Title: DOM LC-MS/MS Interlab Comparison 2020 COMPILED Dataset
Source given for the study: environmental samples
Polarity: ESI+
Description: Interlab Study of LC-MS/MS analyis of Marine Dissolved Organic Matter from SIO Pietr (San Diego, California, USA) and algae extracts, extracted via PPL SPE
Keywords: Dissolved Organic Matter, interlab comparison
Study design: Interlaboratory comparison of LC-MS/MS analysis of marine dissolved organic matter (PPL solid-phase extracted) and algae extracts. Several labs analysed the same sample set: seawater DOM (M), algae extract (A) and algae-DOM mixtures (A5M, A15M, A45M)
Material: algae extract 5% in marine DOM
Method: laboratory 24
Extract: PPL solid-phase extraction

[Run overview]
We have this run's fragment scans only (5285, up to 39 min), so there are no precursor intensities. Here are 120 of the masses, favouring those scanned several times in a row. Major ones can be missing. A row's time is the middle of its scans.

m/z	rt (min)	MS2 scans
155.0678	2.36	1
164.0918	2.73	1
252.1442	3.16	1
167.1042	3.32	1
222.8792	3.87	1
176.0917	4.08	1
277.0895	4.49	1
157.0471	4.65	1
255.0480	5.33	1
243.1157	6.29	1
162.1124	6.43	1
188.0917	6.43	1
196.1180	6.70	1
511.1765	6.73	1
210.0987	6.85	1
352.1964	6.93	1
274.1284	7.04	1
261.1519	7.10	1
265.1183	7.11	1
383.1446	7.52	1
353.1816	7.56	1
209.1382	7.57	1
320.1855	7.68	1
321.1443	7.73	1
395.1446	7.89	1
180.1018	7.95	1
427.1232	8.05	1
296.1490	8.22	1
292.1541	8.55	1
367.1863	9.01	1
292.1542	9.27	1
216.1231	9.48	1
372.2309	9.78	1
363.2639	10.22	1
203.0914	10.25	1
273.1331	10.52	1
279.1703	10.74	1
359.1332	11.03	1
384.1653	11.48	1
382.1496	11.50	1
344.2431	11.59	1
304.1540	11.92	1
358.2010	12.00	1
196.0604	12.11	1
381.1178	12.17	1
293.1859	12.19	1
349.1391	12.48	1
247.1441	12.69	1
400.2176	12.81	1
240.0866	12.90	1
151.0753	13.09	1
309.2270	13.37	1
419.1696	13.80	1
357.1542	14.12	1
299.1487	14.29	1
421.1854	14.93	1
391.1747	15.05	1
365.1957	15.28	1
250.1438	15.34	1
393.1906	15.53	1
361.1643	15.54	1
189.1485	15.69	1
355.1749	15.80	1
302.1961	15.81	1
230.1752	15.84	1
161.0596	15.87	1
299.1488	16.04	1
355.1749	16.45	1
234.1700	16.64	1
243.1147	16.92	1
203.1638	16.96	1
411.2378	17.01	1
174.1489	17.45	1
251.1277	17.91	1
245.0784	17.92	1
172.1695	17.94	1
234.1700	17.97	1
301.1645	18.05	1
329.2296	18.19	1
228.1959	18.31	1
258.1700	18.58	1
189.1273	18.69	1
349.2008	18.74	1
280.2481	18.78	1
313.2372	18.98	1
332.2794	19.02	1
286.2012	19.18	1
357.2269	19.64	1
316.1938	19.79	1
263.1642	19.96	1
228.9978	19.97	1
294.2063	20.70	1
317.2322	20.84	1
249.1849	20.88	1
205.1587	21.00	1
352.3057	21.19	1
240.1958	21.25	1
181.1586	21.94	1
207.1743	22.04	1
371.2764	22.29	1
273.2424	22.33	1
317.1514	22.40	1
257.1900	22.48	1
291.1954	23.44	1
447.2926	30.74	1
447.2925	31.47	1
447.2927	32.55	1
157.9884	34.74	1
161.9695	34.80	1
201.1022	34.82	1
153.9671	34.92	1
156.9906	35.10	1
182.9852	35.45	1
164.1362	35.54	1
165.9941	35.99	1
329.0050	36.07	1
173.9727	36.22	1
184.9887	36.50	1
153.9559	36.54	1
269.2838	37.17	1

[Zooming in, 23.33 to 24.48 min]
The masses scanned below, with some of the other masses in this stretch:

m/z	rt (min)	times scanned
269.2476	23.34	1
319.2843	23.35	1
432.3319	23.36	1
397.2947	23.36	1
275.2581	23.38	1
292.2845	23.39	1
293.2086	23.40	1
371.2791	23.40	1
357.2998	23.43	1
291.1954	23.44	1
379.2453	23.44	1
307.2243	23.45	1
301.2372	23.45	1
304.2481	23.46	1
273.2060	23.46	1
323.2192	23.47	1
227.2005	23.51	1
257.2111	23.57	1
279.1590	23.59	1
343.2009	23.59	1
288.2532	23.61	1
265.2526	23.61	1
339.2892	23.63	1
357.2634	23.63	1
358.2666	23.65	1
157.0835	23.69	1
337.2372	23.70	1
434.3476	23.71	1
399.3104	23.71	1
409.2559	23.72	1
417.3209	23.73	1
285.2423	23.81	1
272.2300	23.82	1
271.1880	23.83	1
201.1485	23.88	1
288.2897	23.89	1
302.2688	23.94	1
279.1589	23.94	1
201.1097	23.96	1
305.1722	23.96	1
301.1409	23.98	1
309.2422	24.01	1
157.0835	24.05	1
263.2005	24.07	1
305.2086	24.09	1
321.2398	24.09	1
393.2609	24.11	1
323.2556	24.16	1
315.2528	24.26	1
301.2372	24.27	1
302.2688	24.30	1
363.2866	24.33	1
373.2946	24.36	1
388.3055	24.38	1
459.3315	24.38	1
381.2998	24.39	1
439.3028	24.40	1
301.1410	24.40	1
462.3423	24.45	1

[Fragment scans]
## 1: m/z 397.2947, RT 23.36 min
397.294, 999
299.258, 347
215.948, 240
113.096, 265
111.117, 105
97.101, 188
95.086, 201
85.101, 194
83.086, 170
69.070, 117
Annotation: Ion formula C23H41O5+; adduct and structure open. Confidence 0.96.
Fragment ions:
  69.070 C5H9+
  83.086 C6H11+
  85.101 C6H13+
  95.086 C7H11+
  97.101 C7H13+
  111.117 C8H15+
  113.096 C7H13O+
  299.258 C18H35O3+
  397.294 precursor

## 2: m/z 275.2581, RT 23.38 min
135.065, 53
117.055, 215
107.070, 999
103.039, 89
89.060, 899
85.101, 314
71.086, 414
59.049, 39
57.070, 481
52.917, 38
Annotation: Ion formula C16H35O3+; adduct and structure open. Confidence 1.00.
Fragment ions:
  57.070 C4H9+
  71.086 C5H11+
  85.101 C6H13+
  107.070 C4H11O3+

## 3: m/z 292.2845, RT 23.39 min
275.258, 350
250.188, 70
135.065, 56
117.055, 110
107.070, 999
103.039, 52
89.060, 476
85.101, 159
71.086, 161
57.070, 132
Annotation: [M+NH4]+ of C16H34O3; a weak lead is 2-(2-dodecoxyethoxy)ethanol, CCCCCCCCCCCCOCCOCCO or something close to it. Confidence 0.55.
Fragment ions:
  57.070 C4H9+
  71.086 C5H11+
  85.101 C6H13+
  107.070 C4H11O3+
  275.258 C16H35O3+

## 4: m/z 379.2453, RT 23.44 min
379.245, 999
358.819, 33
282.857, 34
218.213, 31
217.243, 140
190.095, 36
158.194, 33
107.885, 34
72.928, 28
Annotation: Ion formula probably C20H36NaO5+. This ion alone may not settle the call.

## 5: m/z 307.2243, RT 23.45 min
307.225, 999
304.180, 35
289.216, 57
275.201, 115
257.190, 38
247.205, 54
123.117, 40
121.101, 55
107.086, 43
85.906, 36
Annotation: Ion formula C17H32NaO3+; adduct and structure open. This ion alone may not settle the call.

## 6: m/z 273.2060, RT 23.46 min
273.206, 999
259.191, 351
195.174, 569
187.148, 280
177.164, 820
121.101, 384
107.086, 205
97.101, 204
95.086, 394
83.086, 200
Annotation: Ion formula C15H29O4+; adduct and structure open. Confidence 1.00.
Fragment ions:
  83.086 C6H11+
  95.086 C7H11+
  97.101 C7H13+
  107.086 C8H11+
  121.101 C9H13+
  177.164 C13H21+
  187.148 C14H19+
  195.174 C13H23O+
  259.191 C14H27O4+
  273.206 precursor

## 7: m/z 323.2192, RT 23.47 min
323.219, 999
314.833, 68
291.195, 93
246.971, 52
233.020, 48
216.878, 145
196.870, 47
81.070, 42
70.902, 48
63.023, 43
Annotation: Ion formula C17H32NaO4+; adduct and structure open. This ion alone may not settle the call.

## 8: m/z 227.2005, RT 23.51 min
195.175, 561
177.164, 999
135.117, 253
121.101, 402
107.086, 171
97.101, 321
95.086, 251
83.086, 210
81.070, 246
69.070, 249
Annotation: Ion formula C14H27O2+; adduct and structure open. Confidence 1.00. Likely class: Fatty Acyls.
Fragment ions:
  69.070 C5H9+
  81.070 C6H9+
  83.086 C6H11+
  95.086 C7H11+
  97.101 C7H13+
  107.086 C8H11+
  121.101 C9H13+
  177.164 C13H21+
  195.175 C13H23O+

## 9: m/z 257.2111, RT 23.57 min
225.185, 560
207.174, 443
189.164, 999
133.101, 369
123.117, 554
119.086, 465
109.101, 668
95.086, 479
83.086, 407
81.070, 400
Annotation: Ion formula C15H29O3+; adduct and structure open. Confidence 0.99.
Fragment ions:
  81.070 C6H9+
  83.086 C6H11+
  95.086 C7H11+
  109.101 C8H13+
  119.086 C9H11+
  123.117 C9H15+
  133.101 C10H13+
  189.164 C14H21+
  207.174 C14H23O+
  225.185 C14H25O2+

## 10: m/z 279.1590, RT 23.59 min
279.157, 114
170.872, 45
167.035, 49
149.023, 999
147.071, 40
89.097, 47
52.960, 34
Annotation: Likely formula C16H22O4 ([M+H]+, ion C16H23O4+). Confidence 0.95. Likely class: Benzene and substituted derivatives.
Structure candidates for C16H22O4 [M+H]+, most likely first:
  Diisobutyl phthalate, CC(C)COC(=O)c1ccccc1C(=O)OCC(C)C (0.26)
  Dibutyl phthalate, CCCCOC(=O)c1ccccc1C(=O)OCCCC (0.07)
  Octyl hydrogen phthalate, CCCCCCCCOC(=O)c1ccccc1C(=O)O (0.05)
  other (0.62)
Fragment ions:
  89.097 C5H13O+
  149.023 C8H5O3+
  167.035 C8H7O4+
  279.157 precursor

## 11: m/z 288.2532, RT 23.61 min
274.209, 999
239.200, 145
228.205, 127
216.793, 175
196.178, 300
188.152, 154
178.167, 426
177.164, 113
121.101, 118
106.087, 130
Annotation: Likely formula C16H30O3 ([M+NH4]+, ion C16H34NO3+). Some main peaks are unassigned, so the spectrum may be mixed.

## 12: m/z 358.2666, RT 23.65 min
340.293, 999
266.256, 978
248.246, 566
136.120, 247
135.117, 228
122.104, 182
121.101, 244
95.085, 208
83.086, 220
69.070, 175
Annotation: Ion formula C20H37O5+; adduct and structure open. The selected precursor is its M+1 isotope peak.

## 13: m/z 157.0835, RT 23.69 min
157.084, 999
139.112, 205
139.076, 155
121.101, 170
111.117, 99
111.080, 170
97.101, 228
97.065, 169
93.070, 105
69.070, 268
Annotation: Likely formula C6H14O3 ([M+Na]+, ion C6H14NaO3+).

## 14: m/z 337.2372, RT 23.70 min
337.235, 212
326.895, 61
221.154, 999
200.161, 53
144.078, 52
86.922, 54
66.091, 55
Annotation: Ion formula C20H33O4+; adduct and structure open. Confidence 0.96.
Fragment ions:
  221.154 C14H21O2+
  337.235 precursor

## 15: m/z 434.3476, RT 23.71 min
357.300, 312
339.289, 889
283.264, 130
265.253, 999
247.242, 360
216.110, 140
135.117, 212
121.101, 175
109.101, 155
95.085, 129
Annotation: Likely formula C23H44O6 ([M+NH4]+, ion C23H48NO6+). Confidence 0.98.
Fragment ions:
  95.085 C7H11+
  109.101 C8H13+
  121.101 C9H13+
  135.117 C10H15+
  283.264 C18H35O2+
  339.289 C21H39O3+
  357.300 C21H41O4+

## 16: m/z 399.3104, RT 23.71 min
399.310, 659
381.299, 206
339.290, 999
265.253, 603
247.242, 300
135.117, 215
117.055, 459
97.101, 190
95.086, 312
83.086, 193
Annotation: Comes out with scan 15, and the two masses fit one molecule, C23H44O6, as [M+NH4]+ there and [M+H-H2O]+ here. So this ion is probably C23H43O5+.
Fragment ions:
  83.086 C6H11+
  95.086 C7H11+
  97.101 C7H13+
  117.055 C5H9O3+
  135.117 C10H15+
  247.242 C18H31+
  265.253 C18H33O+
  339.290 C21H39O3+
  381.299 C23H41O4+
  399.310 precursor

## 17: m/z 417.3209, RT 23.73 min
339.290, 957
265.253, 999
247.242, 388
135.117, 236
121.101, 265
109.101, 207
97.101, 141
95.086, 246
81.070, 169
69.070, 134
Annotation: Appears at about the same time as scan 15, and together they fit one molecule, C23H44O6, as [M+NH4]+ there and [M+H]+ here. So this ion is probably C23H45O6+.
Fragment ions:
  69.070 C5H9+
  81.070 C6H9+
  95.086 C7H11+
  97.101 C7H13+
  109.101 C8H13+
  121.101 C9H13+
  135.117 C10H15+
  265.253 C18H33O+
  339.290 C21H39O3+

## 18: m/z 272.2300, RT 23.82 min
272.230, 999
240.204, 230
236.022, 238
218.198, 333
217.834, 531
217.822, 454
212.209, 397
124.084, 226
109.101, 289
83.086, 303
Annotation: Ion formula probably C16H31O3+. The selected precursor is its M+1 isotope peak.

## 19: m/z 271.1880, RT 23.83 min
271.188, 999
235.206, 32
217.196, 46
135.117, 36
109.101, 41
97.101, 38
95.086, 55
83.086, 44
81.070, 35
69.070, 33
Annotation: Likely formula C13H28O4 ([M+Na]+, ion C13H28NaO4+). Confidence 0.83. Likely class: Organooxygen compounds. This ion alone may not settle the call.
Fragment ions:
  69.070 C5H9+
  81.070 C6H9+
  83.086 C6H11+
  95.086 C7H11+
  97.101 C7H13+
  109.101 C8H13+
  135.117 C10H15+
  271.188 precursor

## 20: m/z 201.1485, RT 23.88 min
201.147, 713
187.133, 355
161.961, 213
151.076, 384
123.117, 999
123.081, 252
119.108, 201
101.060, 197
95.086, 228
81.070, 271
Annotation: Ion formula probably C11H21O3+. Confidence 0.55.
Structure candidates for C11H20O3 [M+H]+, most likely first:
  Clarycet, CCCC1CC(C)(OC(C)=O)CCO1 (0.10)
  other (0.90)
Fragment ions:
  81.070 C6H9+
  95.086 C7H11+
  101.060 C5H9O2+
  123.081 C8H11O+
  123.117 C9H15+
  187.133 C10H19O3+
  201.147 precursor

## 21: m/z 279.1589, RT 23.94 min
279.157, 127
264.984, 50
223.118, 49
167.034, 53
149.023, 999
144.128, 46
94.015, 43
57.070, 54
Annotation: [M+H]+ of C16H22O4; a weak lead is MEHP, CCCCC(CC)COC(=O)c1ccccc1C(=O)O or something close to it. Confidence 0.65. Likely class: Benzene and substituted derivatives.
Structure candidates for C16H22O4 [M+H]+, most likely first:
  MEHP, CCCCC(CC)COC(=O)c1ccccc1C(=O)O (0.32)
  Octyl hydrogen phthalate, CCCCCCCCOC(=O)c1ccccc1C(=O)O (0.04)
  other (0.64)
Fragment ions:
  57.070 C4H9+
  149.023 C8H5O3+
  167.034 C8H7O4+
  279.157 precursor

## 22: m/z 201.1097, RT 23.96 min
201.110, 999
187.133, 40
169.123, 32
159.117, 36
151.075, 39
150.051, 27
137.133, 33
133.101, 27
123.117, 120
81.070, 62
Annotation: Ion formula probably C8H18NaO4+. The call may need more than this one scan.

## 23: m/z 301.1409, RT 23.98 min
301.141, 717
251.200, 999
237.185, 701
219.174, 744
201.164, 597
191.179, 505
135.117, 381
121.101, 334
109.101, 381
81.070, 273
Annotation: Ion formula probably C16H22NaO4+. This ion alone may not settle the call.

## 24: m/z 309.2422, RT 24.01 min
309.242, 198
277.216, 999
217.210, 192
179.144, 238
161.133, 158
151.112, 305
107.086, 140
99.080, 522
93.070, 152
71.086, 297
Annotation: Likely the lipid FA 18:3;O methyl ester (C19H32O3, [M+H]+). Confidence 0.71.
Fragment ions:
  71.086 C5H11+
  93.070 C7H9+
  99.080 C6H11O+
  107.086 C8H11+
  151.112 C10H15O+
  161.133 C12H17+
  179.144 C12H19O+
  277.216 C18H29O2+
  309.242 precursor

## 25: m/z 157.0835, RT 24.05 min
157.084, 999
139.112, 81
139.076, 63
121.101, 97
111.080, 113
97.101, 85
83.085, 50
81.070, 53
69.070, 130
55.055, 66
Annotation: Ion formula probably C6H14NaO3+. A better scan would help confirm this.

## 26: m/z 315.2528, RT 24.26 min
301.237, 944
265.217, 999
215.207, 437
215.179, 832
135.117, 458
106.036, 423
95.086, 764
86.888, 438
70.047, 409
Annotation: Likely formula C18H34O4 ([M+H]+, ion C18H35O4+). Confidence 0.86.
Structure candidates for C18H34O4 [M+H]+, most likely first:
  17-methoxy-17-oxoheptadecanoic acid, COC(=O)CCCCCCCCCCCCCCCC(=O)O (0.13)
  Dimethyl hexadecanedioate, COC(=O)CCCCCCCCCCCCCCC(=O)OC (0.07)
  other (0.80)
Fragment ions:
  95.086 C7H11+
  135.117 C10H15+
  215.179 C16H23+
  265.217 C17H29O2+
  301.237 C17H33O4+

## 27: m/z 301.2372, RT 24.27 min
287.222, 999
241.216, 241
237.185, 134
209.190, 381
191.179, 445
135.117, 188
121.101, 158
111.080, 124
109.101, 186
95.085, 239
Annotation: Ion formula C17H33O4+; adduct and structure open. Confidence 1.00. Likely class: Fatty Acyls.
Fragment ions:
  95.085 C7H11+
  109.101 C8H13+
  111.080 C7H11O+
  121.101 C9H13+
  135.117 C10H15+
  191.179 C14H23+
  209.190 C14H25O+
  237.185 C15H25O2+
  241.216 C15H29O2+
  287.222 C16H31O4+

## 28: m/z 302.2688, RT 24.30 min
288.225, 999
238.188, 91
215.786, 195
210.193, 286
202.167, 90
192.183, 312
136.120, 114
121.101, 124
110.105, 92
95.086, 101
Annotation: Ion formula probably C17H36NO3+. This ion alone may not settle the call. Some main peaks are unassigned, so the spectrum may be mixed.

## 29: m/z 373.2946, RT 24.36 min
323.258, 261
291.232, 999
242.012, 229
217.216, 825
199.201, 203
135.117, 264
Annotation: Likely formula C21H40O5 ([M+H]+, ion C21H41O5+). Confidence 0.92.
Structure candidates for C21H40O5 [M+H]+, most likely first:
  methyl 13-hydroxy-9,10-dimethoxyoctadec-11-enoate, CCCCCC(O)C=CC(OC)C(CCCCCCCC(=O)OC)OC (0.24)
  14-methoxy-2-methoxycarbonyloctadecanoic acid, CCCCC(CCCCCCCCCCCC(C(=O)O)C(=O)OC)OC (0.04)
  dimethyl 8-hydroxy-2,2,14,14-tetramethylpentadecanedioate, COC(=O)C(C)(C)CCCCCC(O)CCCCCC(C)(C)C(=O)OC (0.03)
  other (0.69)
Fragment ions:
  135.117 C10H15+
  217.216 C13H29O2+
  291.232 C19H31O2+
  323.258 C20H35O3+

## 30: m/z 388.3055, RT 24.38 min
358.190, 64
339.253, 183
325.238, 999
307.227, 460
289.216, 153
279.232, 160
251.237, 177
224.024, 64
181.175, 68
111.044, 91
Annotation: Likely formula C21H38O5 ([M+NH4]+, ion C21H42NO5+). Confidence 0.90.
Fragment ions:
  111.044 C6H7O2+
  251.237 C17H31O+
  279.232 C18H31O2+
  289.216 C19H29O2+
  307.227 C19H31O3+
  325.238 C19H33O4+
  339.253 C20H35O4+

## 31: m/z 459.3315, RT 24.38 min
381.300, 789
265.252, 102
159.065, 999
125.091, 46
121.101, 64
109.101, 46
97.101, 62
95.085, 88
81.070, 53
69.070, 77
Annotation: Ion formula probably C25H47O7+.
Fragment ions:
  69.070 C5H9+
  81.070 C6H9+
  95.085 C7H11+
  97.101 C7H13+
  109.101 C8H13+
  121.101 C9H13+
  159.065 C7H11O4+
  265.252 C18H33O+
  381.300 C23H41O4+

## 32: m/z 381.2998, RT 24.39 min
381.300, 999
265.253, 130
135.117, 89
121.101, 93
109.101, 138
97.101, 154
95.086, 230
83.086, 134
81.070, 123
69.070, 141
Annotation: Ion formula C23H41O4+; adduct and structure open. Confidence 1.00. Likely class: Glycerolipids.
Fragment ions:
  69.070 C5H9+
  81.070 C6H9+
  83.086 C6H11+
  95.086 C7H11+
  97.101 C7H13+
  109.101 C8H13+
  121.101 C9H13+
  135.117 C10H15+
  265.253 C18H33O+
  381.300 precursor

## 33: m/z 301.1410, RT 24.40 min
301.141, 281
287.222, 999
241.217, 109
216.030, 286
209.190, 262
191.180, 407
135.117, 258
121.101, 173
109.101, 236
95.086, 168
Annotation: Ion formula C16H22NaO4+; adduct and structure open. This ion alone may not settle the call. Some main peaks are unassigned, so the spectrum may be mixed.

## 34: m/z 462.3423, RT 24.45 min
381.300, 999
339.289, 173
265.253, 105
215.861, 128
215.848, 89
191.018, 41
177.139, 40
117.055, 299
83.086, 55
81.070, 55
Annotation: Likely formula C24H44O7 ([M+NH4]+, ion C24H48NO7+). Confidence 0.83.
Fragment ions:
  81.070 C6H9+
  83.086 C6H11+
  117.055 C5H9O3+
  191.018 C6H7O7+
  265.253 C18H33O+
  339.289 C21H39O3+
  381.300 C23H41O4+

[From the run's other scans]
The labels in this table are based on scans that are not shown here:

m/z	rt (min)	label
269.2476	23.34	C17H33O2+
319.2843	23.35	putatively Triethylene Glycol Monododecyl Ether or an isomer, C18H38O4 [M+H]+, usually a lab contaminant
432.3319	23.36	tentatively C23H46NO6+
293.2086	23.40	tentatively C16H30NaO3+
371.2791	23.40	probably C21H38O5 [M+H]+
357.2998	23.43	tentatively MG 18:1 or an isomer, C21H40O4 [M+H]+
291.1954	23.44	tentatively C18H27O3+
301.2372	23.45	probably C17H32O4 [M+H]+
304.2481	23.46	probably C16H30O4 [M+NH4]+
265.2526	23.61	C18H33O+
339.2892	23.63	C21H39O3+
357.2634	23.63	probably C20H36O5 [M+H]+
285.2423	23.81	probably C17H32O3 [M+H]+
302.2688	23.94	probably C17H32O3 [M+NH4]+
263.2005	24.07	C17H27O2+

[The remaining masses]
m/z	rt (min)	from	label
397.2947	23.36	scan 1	C23H41O5+
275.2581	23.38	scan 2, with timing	probably [M+H]+ of the molecule that gives 292.2845 (tentatively 2-(2-dodecoxyethoxy)ethanol or an isomer), usually a lab contaminant
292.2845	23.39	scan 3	tentatively 2-(2-dodecoxyethoxy)ethanol or an isomer, C16H34O3 [M+NH4]+, usually a lab contaminant
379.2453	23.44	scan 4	tentatively C20H36NaO5+
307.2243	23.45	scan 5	probably C17H32NaO3+
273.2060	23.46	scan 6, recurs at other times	C15H29O4+ (perhaps background, or a peak's tail)
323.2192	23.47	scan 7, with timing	probably [M+Na]+ of the molecule that gives 301.2372 (C17H32O4)
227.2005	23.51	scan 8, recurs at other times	C14H27O2+ (perhaps background, or a peak's tail)
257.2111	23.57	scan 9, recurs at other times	C15H29O3+ (perhaps background, or a peak's tail)
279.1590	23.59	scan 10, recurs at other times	probably C16H22O4 [M+H]+ (perhaps background, or a peak's tail)
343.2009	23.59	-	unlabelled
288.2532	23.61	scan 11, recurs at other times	probably C16H30O3 [M+NH4]+ (the spectrum may be mixed) (perhaps background, or a peak's tail)
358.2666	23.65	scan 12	perhaps an isotope peak of C20H37O5+
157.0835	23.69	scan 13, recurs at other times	probably C6H14O3 [M+Na]+ (perhaps background, or a peak's tail)
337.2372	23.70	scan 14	C20H33O4+
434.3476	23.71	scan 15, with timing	probably [M+NH4]+ of the molecule that gives 417.3209 (C23H44O6)
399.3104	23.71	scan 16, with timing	probably [M+H-H2O]+ of the molecule that gives 417.3209 (C23H44O6)
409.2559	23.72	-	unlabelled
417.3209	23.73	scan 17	probably C23H44O6 [M+H]+
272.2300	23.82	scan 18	perhaps an isotope peak of C16H31O3+
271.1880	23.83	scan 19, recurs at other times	probably C13H28O4 [M+Na]+ (perhaps background, or a peak's tail)
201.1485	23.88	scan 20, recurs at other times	tentatively C11H21O3+ (perhaps background, or a peak's tail)
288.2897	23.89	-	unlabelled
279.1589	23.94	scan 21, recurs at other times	tentatively MEHP or an isomer, C16H22O4 [M+H]+, usually a lab contaminant (perhaps background, or a peak's tail)
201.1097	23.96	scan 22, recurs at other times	tentatively C8H18NaO4+ (perhaps background, or a peak's tail)
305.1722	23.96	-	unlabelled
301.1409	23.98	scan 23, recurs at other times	tentatively C16H22NaO4+ (perhaps background, or a peak's tail)
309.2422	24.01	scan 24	likely FA 18:3;O methyl ester, C19H32O3 [M+H]+
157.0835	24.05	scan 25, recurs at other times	tentatively C6H14NaO3+ (perhaps background, or a peak's tail)
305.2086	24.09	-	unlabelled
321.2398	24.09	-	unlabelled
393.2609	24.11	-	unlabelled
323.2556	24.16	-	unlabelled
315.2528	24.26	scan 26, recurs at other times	probably C18H34O4 [M+H]+ (perhaps background, or a peak's tail)
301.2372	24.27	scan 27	C17H33O4+
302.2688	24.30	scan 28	tentatively C17H36NO3+ (the spectrum may be mixed)
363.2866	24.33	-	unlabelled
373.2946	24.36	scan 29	probably C21H40O5 [M+H]+
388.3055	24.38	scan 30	probably C21H38O5 [M+NH4]+
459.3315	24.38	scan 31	tentatively C25H47O7+
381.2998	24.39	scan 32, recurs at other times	C23H41O4+ (perhaps background, or a peak's tail)
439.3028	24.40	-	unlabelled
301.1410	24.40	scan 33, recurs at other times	probably C16H22NaO4+ (the spectrum may be mixed) (perhaps background, or a peak's tail)
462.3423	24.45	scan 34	probably C24H44O7 [M+NH4]+

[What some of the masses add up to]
- At 23.39 min, 2 masses probably come from one molecule, tentatively 2-(2-dodecoxyethoxy)ethanol or an isomer (C16H34O3), usually a lab contaminant: 292.2845 [M+NH4]+ and 275.2581 [M+H]+.
- At 23.45 min, 2 masses probably come from one molecule, C17H32O4: 301.2372 [M+H]+ and 323.2192 [M+Na]+.
- At 23.73 min, 3 masses probably come from one molecule, C23H44O6: 417.3209 [M+H]+, 434.3476 [M+NH4]+ and 399.3104 [M+H-H2O]+.